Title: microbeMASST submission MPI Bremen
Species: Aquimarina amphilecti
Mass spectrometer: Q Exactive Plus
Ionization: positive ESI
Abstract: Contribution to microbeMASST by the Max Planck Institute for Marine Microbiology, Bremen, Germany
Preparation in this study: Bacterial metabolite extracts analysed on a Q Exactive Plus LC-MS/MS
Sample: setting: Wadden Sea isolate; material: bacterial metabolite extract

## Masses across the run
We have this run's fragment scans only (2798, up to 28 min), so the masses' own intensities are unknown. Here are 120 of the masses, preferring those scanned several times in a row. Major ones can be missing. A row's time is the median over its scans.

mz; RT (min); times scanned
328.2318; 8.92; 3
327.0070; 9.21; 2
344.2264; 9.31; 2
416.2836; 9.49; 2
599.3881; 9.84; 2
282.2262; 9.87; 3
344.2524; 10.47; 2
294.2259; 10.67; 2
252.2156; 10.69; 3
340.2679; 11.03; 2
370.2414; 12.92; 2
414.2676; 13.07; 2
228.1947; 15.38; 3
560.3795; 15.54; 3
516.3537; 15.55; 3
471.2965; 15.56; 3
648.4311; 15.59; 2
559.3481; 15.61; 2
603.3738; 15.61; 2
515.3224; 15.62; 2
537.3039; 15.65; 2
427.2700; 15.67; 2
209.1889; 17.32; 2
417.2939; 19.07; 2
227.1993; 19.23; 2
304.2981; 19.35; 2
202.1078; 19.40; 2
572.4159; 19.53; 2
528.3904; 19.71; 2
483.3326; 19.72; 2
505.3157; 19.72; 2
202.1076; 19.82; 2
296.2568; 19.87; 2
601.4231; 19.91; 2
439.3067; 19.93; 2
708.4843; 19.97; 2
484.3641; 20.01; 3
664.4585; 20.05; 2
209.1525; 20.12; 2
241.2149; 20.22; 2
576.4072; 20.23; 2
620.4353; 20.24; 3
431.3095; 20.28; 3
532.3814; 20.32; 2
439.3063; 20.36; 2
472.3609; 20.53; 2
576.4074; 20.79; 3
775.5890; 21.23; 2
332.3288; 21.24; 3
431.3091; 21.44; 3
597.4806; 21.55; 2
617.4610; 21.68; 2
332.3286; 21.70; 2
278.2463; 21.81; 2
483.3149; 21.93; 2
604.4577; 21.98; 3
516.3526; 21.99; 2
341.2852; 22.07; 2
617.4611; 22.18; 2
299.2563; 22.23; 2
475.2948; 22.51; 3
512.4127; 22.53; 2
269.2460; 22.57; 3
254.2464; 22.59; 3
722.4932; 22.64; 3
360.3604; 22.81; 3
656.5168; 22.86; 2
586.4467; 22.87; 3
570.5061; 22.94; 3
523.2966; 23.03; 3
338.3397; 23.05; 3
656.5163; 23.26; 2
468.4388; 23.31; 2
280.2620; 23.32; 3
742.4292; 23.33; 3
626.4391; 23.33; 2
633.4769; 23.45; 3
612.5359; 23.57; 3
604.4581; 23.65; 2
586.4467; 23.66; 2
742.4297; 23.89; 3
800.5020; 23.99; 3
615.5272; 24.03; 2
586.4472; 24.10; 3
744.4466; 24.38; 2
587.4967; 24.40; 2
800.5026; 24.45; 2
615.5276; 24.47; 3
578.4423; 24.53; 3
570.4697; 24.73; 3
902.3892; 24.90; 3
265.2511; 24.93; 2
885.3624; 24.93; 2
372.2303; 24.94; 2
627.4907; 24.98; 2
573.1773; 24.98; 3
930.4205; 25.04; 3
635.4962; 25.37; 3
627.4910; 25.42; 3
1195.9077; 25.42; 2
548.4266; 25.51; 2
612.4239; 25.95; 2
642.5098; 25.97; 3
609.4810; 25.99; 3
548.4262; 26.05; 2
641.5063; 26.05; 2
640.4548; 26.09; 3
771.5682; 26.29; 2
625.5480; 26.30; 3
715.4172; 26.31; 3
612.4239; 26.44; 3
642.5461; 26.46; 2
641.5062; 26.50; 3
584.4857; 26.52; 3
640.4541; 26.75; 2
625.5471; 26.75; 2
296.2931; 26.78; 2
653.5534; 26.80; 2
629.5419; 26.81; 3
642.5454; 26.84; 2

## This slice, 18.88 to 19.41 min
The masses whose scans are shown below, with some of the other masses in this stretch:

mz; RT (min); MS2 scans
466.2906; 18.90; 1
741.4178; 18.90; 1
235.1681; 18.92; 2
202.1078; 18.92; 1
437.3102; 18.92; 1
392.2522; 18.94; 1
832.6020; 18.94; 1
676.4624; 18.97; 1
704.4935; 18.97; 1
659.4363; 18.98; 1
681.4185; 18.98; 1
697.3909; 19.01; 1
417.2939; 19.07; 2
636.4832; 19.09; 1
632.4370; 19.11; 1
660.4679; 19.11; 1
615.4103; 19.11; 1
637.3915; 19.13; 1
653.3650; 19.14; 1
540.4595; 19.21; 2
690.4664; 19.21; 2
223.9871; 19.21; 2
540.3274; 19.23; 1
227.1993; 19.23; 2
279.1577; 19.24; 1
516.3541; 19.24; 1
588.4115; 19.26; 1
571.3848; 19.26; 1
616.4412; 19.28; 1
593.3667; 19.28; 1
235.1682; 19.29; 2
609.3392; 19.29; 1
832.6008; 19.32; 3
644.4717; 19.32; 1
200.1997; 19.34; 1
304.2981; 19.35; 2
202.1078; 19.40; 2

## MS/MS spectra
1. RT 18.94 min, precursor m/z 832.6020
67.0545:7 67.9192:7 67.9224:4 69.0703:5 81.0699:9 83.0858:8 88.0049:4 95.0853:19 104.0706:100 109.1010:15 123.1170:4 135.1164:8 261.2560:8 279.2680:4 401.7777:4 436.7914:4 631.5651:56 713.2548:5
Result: Small ions: 135.1164 C10H15+, 109.1010 C8H13+, 104.0706 C4H10NO2+, 95.0853 C7H11+, 83.0858 C6H11+, 81.0699 C6H9+, 69.0703 C5H9+, 67.0545 C5H7+. Formula: undetermined. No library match.

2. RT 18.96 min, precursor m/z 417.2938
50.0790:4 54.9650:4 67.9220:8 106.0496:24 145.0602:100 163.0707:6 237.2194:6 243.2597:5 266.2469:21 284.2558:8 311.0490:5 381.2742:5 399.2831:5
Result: C21H41N2O6+; most likely C21H40N2O6 as [M+H]+. No structure assigned. Estimated probability 0.90.
Candidates for C21H40N2O6 [M+H]+, with the chance of each: CCCCCCCCCCCCCC(O)CC(=O)NCC(=O)NC(CO)C(=O)O (in silico), p=0.14; CC(C)CCCCCCCCCCC(O)CC(=O)NCC(=O)NC(CO)C(=O)O (in silico), p=0.06; something else, p=0.80
Assigned peaks: 381.2742: C21H37N2O4+ (loss of 2 H2O); 266.2469: C17H32NO+; 163.0707: C5H11N2O4+; 145.0602: C5H9N2O3+; 106.0496: C3H8NO3+

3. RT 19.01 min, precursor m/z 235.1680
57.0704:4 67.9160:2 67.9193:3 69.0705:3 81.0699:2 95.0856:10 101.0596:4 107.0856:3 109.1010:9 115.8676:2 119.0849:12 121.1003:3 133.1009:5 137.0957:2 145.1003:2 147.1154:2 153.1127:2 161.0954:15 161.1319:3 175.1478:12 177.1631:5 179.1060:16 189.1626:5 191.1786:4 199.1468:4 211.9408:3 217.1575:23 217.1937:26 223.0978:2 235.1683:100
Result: C15H23O2+; most likely C15H22O2 as [M+H]+. No structure assigned. Estimated probability 0.87.
Assigned peaks: 235.1683: C15H23O2+ (precursor); 217.1575: C15H21O+ (loss of H2O); 191.1786: C14H23+ (loss of CO2); 189.1626: C14H21+ (loss of CH2O2); 179.1060: C11H15O2+ (loss of C4H8); 177.1631: C13H21+ (loss of C2H2O2); 175.1478: C13H19+ (loss of C2H4O2); 161.1319: C12H17+ (loss of C3H6O2); 161.0954: C11H13O+ (loss of C4H10O); 145.1003: C11H13+ (loss of C4H10O2); 137.0957: C9H13O+ (loss of C6H10O); 133.1009: C10H13+; 121.1003: C9H13+; 119.0849: C9H11+; 109.1010: C8H13+; 107.0856: C8H11+; 101.0596: C5H9O2+; 95.0856: C7H11+; 81.0699: C6H9+; 69.0705: C5H9+; 57.0704: C4H9+

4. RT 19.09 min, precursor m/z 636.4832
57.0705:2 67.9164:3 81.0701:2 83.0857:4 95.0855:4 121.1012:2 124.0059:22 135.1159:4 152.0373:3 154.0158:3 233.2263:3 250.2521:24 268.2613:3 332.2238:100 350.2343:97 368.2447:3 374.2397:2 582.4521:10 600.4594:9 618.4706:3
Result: Tentative composition C34H70NO7S+. Estimated probability 0.55.
Assigned peaks: 582.4521: C34H64NO4S+ (loss of 3 H2O); 350.2343: C17H36NO4S+; 332.2238: C17H34NO3S+; 250.2521: C17H32N+; 124.0059: C2H6NO3S+; 95.0855: C7H11+

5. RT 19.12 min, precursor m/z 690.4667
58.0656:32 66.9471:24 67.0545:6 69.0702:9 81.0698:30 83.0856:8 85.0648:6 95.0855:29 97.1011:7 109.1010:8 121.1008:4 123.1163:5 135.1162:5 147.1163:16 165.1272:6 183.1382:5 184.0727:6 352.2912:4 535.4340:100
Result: C36H69NO9P+; most likely C36H68NO9P as [M+H]+. No structure assigned. Estimated probability 0.74.
Assigned peaks: 535.4340: C33H59O5+; 184.0727: C5H15NO4P+; 183.1382: C11H19O2+; 165.1272: C11H17O+; 147.1163: C11H15+; 135.1162: C10H15+; 123.1163: C9H15+; 121.1008: C9H13+; 109.1010: C8H13+; 97.1011: C7H13+; 95.0855: C7H11+; 85.0648: C5H9O+; 83.0856: C6H11+; 81.0698: C6H9+; 69.0702: C5H9+; 67.0545: C5H7+; 58.0656: C3H8N+

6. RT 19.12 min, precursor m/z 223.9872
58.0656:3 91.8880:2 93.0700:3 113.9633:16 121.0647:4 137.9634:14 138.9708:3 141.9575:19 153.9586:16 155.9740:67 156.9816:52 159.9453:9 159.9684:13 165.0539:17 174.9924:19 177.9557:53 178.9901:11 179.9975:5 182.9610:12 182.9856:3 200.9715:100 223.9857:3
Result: Likely inorganic or metal-containing ion. Estimated probability 0.80.

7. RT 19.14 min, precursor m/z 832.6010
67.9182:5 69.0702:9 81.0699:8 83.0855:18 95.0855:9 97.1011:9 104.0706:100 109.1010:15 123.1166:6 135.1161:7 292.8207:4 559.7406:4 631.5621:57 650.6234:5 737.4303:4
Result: Small ions: 135.1161 C10H15+, 123.1166 C9H15+, 109.1010 C8H13+, 104.0706 C4H10NO2+, 97.1011 C7H13+, 95.0855 C7H11+, 83.0855 C6H11+, 81.0699 C6H9+, 69.0702 C5H9+. Formula: undetermined. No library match.

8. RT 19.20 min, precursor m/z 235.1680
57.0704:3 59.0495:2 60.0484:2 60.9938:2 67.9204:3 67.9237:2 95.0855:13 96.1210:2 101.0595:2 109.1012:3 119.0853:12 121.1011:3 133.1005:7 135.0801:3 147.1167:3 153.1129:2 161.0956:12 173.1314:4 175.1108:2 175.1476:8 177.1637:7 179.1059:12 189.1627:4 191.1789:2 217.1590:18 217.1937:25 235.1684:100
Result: C15H23O2+; most likely C15H22O2 as [M+H]+. No structure assigned. Estimated probability 0.87.
Assigned peaks: 235.1684: C15H23O2+ (precursor); 217.1590: C15H21O+ (loss of H2O); 191.1789: C14H23+ (loss of CO2); 189.1627: C14H21+ (loss of CH2O2); 179.1059: C11H15O2+ (loss of C4H8); 177.1637: C13H21+ (loss of C2H2O2); 175.1476: C13H19+ (loss of C2H4O2); 175.1108: C12H15O+ (loss of C3H8O); 173.1314: C13H17+ (loss of C2H6O2); 161.0956: C11H13O+ (loss of C4H10O); 147.1167: C11H15+ (loss of C4H8O2); 135.0801: C9H11O+; 133.1005: C10H13+; 121.1011: C9H13+; 119.0853: C9H11+; 109.1012: C8H13+; 101.0595: C5H9O2+; 95.0855: C7H11+; 59.0495: C3H7O+; 57.0704: C4H9+

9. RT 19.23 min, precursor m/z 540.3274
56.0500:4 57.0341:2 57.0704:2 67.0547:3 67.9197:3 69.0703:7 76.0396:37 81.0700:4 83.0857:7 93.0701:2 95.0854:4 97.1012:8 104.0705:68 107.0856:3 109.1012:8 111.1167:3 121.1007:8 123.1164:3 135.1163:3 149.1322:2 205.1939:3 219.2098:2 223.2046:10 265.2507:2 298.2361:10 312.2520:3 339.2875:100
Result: Small ions: 121.1007 C9H13+, 109.1012 C8H13+, 104.0705 C4H10NO2+, 97.1012 C7H13+, 83.0857 C6H11+, 76.0396 C2H6NO2+, 69.0703 C5H9+. Formula: undetermined. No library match.

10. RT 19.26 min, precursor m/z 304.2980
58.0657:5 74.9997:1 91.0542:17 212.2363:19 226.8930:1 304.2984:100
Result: Likely Benzododecinium, CCCCCCCCCCCC[N+](C)(C)Cc1ccccc1 or a close isomer (C21H38N, [M]+). Estimated probability 0.83. Likely class: Benzene and substituted derivatives.
Assigned peaks: 304.2984: C21H38N+ (precursor); 212.2363: C14H30N+ (loss of C7H8); 91.0542: C7H7+; 58.0657: C3H8N+

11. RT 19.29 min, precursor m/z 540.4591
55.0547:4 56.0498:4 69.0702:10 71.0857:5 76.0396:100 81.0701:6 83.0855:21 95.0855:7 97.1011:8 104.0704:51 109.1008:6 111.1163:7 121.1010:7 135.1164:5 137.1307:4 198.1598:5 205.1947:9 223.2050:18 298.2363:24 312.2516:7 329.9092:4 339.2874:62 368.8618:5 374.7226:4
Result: Tentatively CC(C)CCCCCCCCCCCC(=O)OC(CCCCCCCCCC(C)C)CC(=O)NCC(=O)O or a related isomer (C32H61NO5, [M+H]+). Estimated probability 0.51. Likely class: Carboxylic acids and derivatives.
Candidates for C32H61NO5 [M+H]+, with the chance of each: CC(C)CCCCCCCCCCCC(=O)OC(CCCCCCCCCC(C)C)CC(=O)NCC(=O)O, p=0.13; 2-(8-pentadecanoyloxypentadecanoylamino)acetic acid, CCCCCCCCCCCCCCC(=O)OC(CCCCCCC)CCCCCCC(=O)NCC(=O)O, p=0.08; 2-(8-tetradecanoyloxyhexadecanoylamino)acetic acid, CCCCCCCCCCCCCC(=O)OC(CCCCCCCC)CCCCCCC(=O)NCC(=O)O, p=0.05; CC(C)CCCCCCCCCCC(=O)OC(CCCCCCCCCCC(C)C)CC(=O)NCC(=O)O, p=0.04; something else, p=0.70
Assigned peaks: 312.2516: C18H34NO3+; 298.2363: C17H32NO3+; 223.2050: C15H27O+; 205.1947: C15H25+; 135.1164: C10H15+; 121.1010: C9H13+; 111.1163: C8H15+; 109.1008: C8H13+; 104.0704: C4H10NO2+; 97.1011: C7H13+; 95.0855: C7H11+; 83.0855: C6H11+; 81.0701: C6H9+; 76.0396: C2H6NO2+; 71.0857: C5H11+; 69.0702: C5H9+; 55.0547: C4H7+

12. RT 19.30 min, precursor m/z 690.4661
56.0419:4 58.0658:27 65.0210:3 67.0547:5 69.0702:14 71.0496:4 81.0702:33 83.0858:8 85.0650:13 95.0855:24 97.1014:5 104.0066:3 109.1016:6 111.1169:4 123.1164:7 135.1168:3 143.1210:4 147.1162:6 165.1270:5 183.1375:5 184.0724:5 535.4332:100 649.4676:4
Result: C36H69NO9P+; most likely C36H68NO9P as [M+H]+. No structure assigned. Estimated probability 0.74.
Assigned peaks: 535.4332: C33H59O5+; 184.0724: C5H15NO4P+; 183.1375: C11H19O2+; 165.1270: C11H17O+; 147.1162: C11H15+; 123.1164: C9H15+; 111.1169: C8H15+; 109.1016: C8H13+; 97.1014: C7H13+; 95.0855: C7H11+; 85.0650: C5H9O+; 83.0858: C6H11+; 81.0702: C6H9+; 69.0702: C5H9+; 67.0547: C5H7+; 58.0658: C3H8N+

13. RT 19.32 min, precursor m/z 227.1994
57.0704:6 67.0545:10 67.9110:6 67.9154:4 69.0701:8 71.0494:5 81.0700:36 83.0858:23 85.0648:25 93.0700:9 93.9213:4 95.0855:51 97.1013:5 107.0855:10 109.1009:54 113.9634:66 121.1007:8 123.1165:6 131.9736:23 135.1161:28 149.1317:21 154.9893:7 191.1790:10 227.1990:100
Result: C14H27O2+; most likely C14H26O2 as [M+H]+. No structure assigned. Estimated probability 0.89.
Candidates for C14H26O2 [M+H]+, with the chance of each: 14-hydroxytetradec-9-en-2-one, CC(=O)CCCCCCC=CCCCCO, p=0.25; tetradecane-2,13-dione, CC(=O)CCCCCCCCCCC(C)=O, p=0.03; something else, p=0.72
Assigned peaks: 227.1990: C14H27O2+ (precursor); 191.1790: C14H23+ (loss of 2 H2O); 149.1317: C11H17+; 123.1165: C9H15+; 121.1007: C9H13+; 109.1009: C8H13+; 107.0855: C8H11+; 97.1013: C7H13+; 95.0855: C7H11+; 93.0700: C7H9+; 85.0648: C5H9O+; 83.0858: C6H11+; 81.0700: C6H9+; 71.0494: C4H7O+; 69.0701: C5H9+; 67.0545: C5H7+; 57.0704: C4H9+

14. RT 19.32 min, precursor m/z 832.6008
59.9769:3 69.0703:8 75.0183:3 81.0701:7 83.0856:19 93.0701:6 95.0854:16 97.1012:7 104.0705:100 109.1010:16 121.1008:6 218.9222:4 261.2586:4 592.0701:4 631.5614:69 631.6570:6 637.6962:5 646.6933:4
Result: Small ions: 121.1008 C9H13+, 109.1010 C8H13+, 104.0705 C4H10NO2+, 97.1012 C7H13+, 95.0854 C7H11+, 93.0701 C7H9+, 83.0856 C6H11+, 81.0701 C6H9+, 69.0703 C5H9+. Formula: undetermined. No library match.

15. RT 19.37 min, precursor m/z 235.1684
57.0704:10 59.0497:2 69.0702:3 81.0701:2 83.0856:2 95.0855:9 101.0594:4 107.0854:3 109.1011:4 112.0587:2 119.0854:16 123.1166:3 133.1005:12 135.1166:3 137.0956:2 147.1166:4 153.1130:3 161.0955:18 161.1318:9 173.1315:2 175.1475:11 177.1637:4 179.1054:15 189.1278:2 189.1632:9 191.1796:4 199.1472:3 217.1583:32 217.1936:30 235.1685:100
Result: C15H23O2+; most likely C15H22O2 as [M+H]+. No structure assigned. Estimated probability 0.88.
Assigned peaks: 235.1685: C15H23O2+ (precursor); 217.1583: C15H21O+ (loss of H2O); 199.1472: C15H19+ (loss of 2 H2O); 191.1796: C14H23+ (loss of CO2); 189.1632: C14H21+ (loss of CH2O2); 189.1278: C13H17O+ (loss of C2H6O); 179.1054: C11H15O2+ (loss of C4H8); 177.1637: C13H21+ (loss of C2H2O2); 175.1475: C13H19+ (loss of C2H4O2); 173.1315: C13H17+ (loss of C2H6O2); 161.1318: C12H17+ (loss of C3H6O2); 161.0955: C11H13O+ (loss of C4H10O); 147.1166: C11H15+ (loss of C4H8O2); 137.0956: C9H13O+ (loss of C6H10O); 135.1166: C10H15+; 133.1005: C10H13+; 123.1166: C9H15+; 119.0854: C9H11+; 109.1011: C8H13+; 107.0854: C8H11+; 101.0594: C5H9O2+; 95.0855: C7H11+; 83.0856: C6H11+; 81.0701: C6H9+; 69.0702: C5H9+; 59.0497: C3H7O+; 57.0704: C4H9+

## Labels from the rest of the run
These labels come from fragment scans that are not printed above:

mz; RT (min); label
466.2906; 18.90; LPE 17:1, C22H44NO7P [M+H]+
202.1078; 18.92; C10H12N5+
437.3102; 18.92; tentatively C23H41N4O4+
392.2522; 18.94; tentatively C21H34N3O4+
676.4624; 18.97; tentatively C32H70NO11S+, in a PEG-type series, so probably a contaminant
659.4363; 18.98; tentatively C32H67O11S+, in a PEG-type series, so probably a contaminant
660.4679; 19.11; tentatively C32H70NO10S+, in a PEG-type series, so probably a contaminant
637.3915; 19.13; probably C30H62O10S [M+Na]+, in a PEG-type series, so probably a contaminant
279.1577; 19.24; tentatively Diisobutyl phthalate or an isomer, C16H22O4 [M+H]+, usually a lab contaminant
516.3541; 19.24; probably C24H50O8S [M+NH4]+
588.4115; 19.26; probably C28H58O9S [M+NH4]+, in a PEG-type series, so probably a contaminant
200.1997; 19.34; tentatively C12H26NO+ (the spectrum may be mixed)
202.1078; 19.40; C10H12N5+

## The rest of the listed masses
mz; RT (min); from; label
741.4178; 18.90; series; probably a PEG-type polymer or detergent, one of a series 44.026 Da apart in neutral mass
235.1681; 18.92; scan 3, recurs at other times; probably C15H22O2 [M+H]+ (perhaps background, or a peak's tail)
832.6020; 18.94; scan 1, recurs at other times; not assigned (perhaps background, or a peak's tail)
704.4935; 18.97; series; probably a PEG-type polymer or detergent, one of a series 44.026 Da apart in neutral mass
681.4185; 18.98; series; probably a PEG-type polymer or detergent, one of a series 44.026 Da apart in neutral mass
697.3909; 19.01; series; probably a PEG-type polymer or detergent, one of a series 44.026 Da apart in neutral mass
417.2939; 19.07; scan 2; probably C21H40N2O6 [M+H]+
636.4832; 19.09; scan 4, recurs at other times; tentatively C34H70NO7S+ (perhaps background, or a peak's tail)
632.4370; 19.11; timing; probably [M+NH4]+ of the molecule that gives 637.3915 (C30H62O10S), in a PEG-type series, so probably a contaminant
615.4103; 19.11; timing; probably [M+H]+ of the molecule that gives 637.3915 (C30H62O10S), in a PEG-type series, so probably a contaminant
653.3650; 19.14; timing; probably [M+K]+ of the molecule that gives 637.3915 (C30H62O10S), in a PEG-type series, so probably a contaminant
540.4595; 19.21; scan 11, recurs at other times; tentatively CC(C)CCCCCCCCCCCC(=O)OC(CCCCCCCCCC(C)C)CC(=O)NCC(=O)O or an isomer, C32H61NO5 [M+H]+ (perhaps background, or a peak's tail)
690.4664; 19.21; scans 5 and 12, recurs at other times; probably C36H68NO9P [M+H]+ (perhaps background, or a peak's tail)
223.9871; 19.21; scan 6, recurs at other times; probably an inorganic or metal-containing ion (perhaps background, or a peak's tail)
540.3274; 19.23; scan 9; not assigned
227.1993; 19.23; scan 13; probably C14H26O2 [M+H]+
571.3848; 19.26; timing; probably [M+H]+ of the molecule that gives 588.4115 (C28H58O9S), in a PEG-type series, so probably a contaminant
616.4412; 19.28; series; probably a PEG-type polymer or detergent, one of a series 44.026 Da apart in neutral mass
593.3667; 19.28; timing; probably [M+Na]+ of the molecule that gives 588.4115 (C28H58O9S), in a PEG-type series, so probably a contaminant
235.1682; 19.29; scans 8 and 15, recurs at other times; probably C15H22O2 [M+H]+ (perhaps background, or a peak's tail)
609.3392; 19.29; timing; probably [M+K]+ of the molecule that gives 588.4115 (C28H58O9S), in a PEG-type series, so probably a contaminant
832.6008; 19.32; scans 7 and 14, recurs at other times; not assigned (perhaps background, or a peak's tail)
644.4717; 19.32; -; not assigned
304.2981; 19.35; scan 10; likely Benzododecinium or an isomer, C21H38N [M]+, usually a lab contaminant

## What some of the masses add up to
- At 19.13 min, 4 masses probably come from one molecule, C30H62O10S, in a PEG-type series, so probably a contaminant: 637.3915 [M+Na]+, 615.4103 [M+H]+, 632.4370 [M+NH4]+ and 653.3650 [M+K]+.
- At 19.26 min, 4 masses probably come from one molecule, C28H58O9S, in a PEG-type series, so probably a contaminant: 588.4115 [M+NH4]+, 571.3848 [M+H]+, 593.3667 [M+Na]+ and 609.3392 [M+K]+.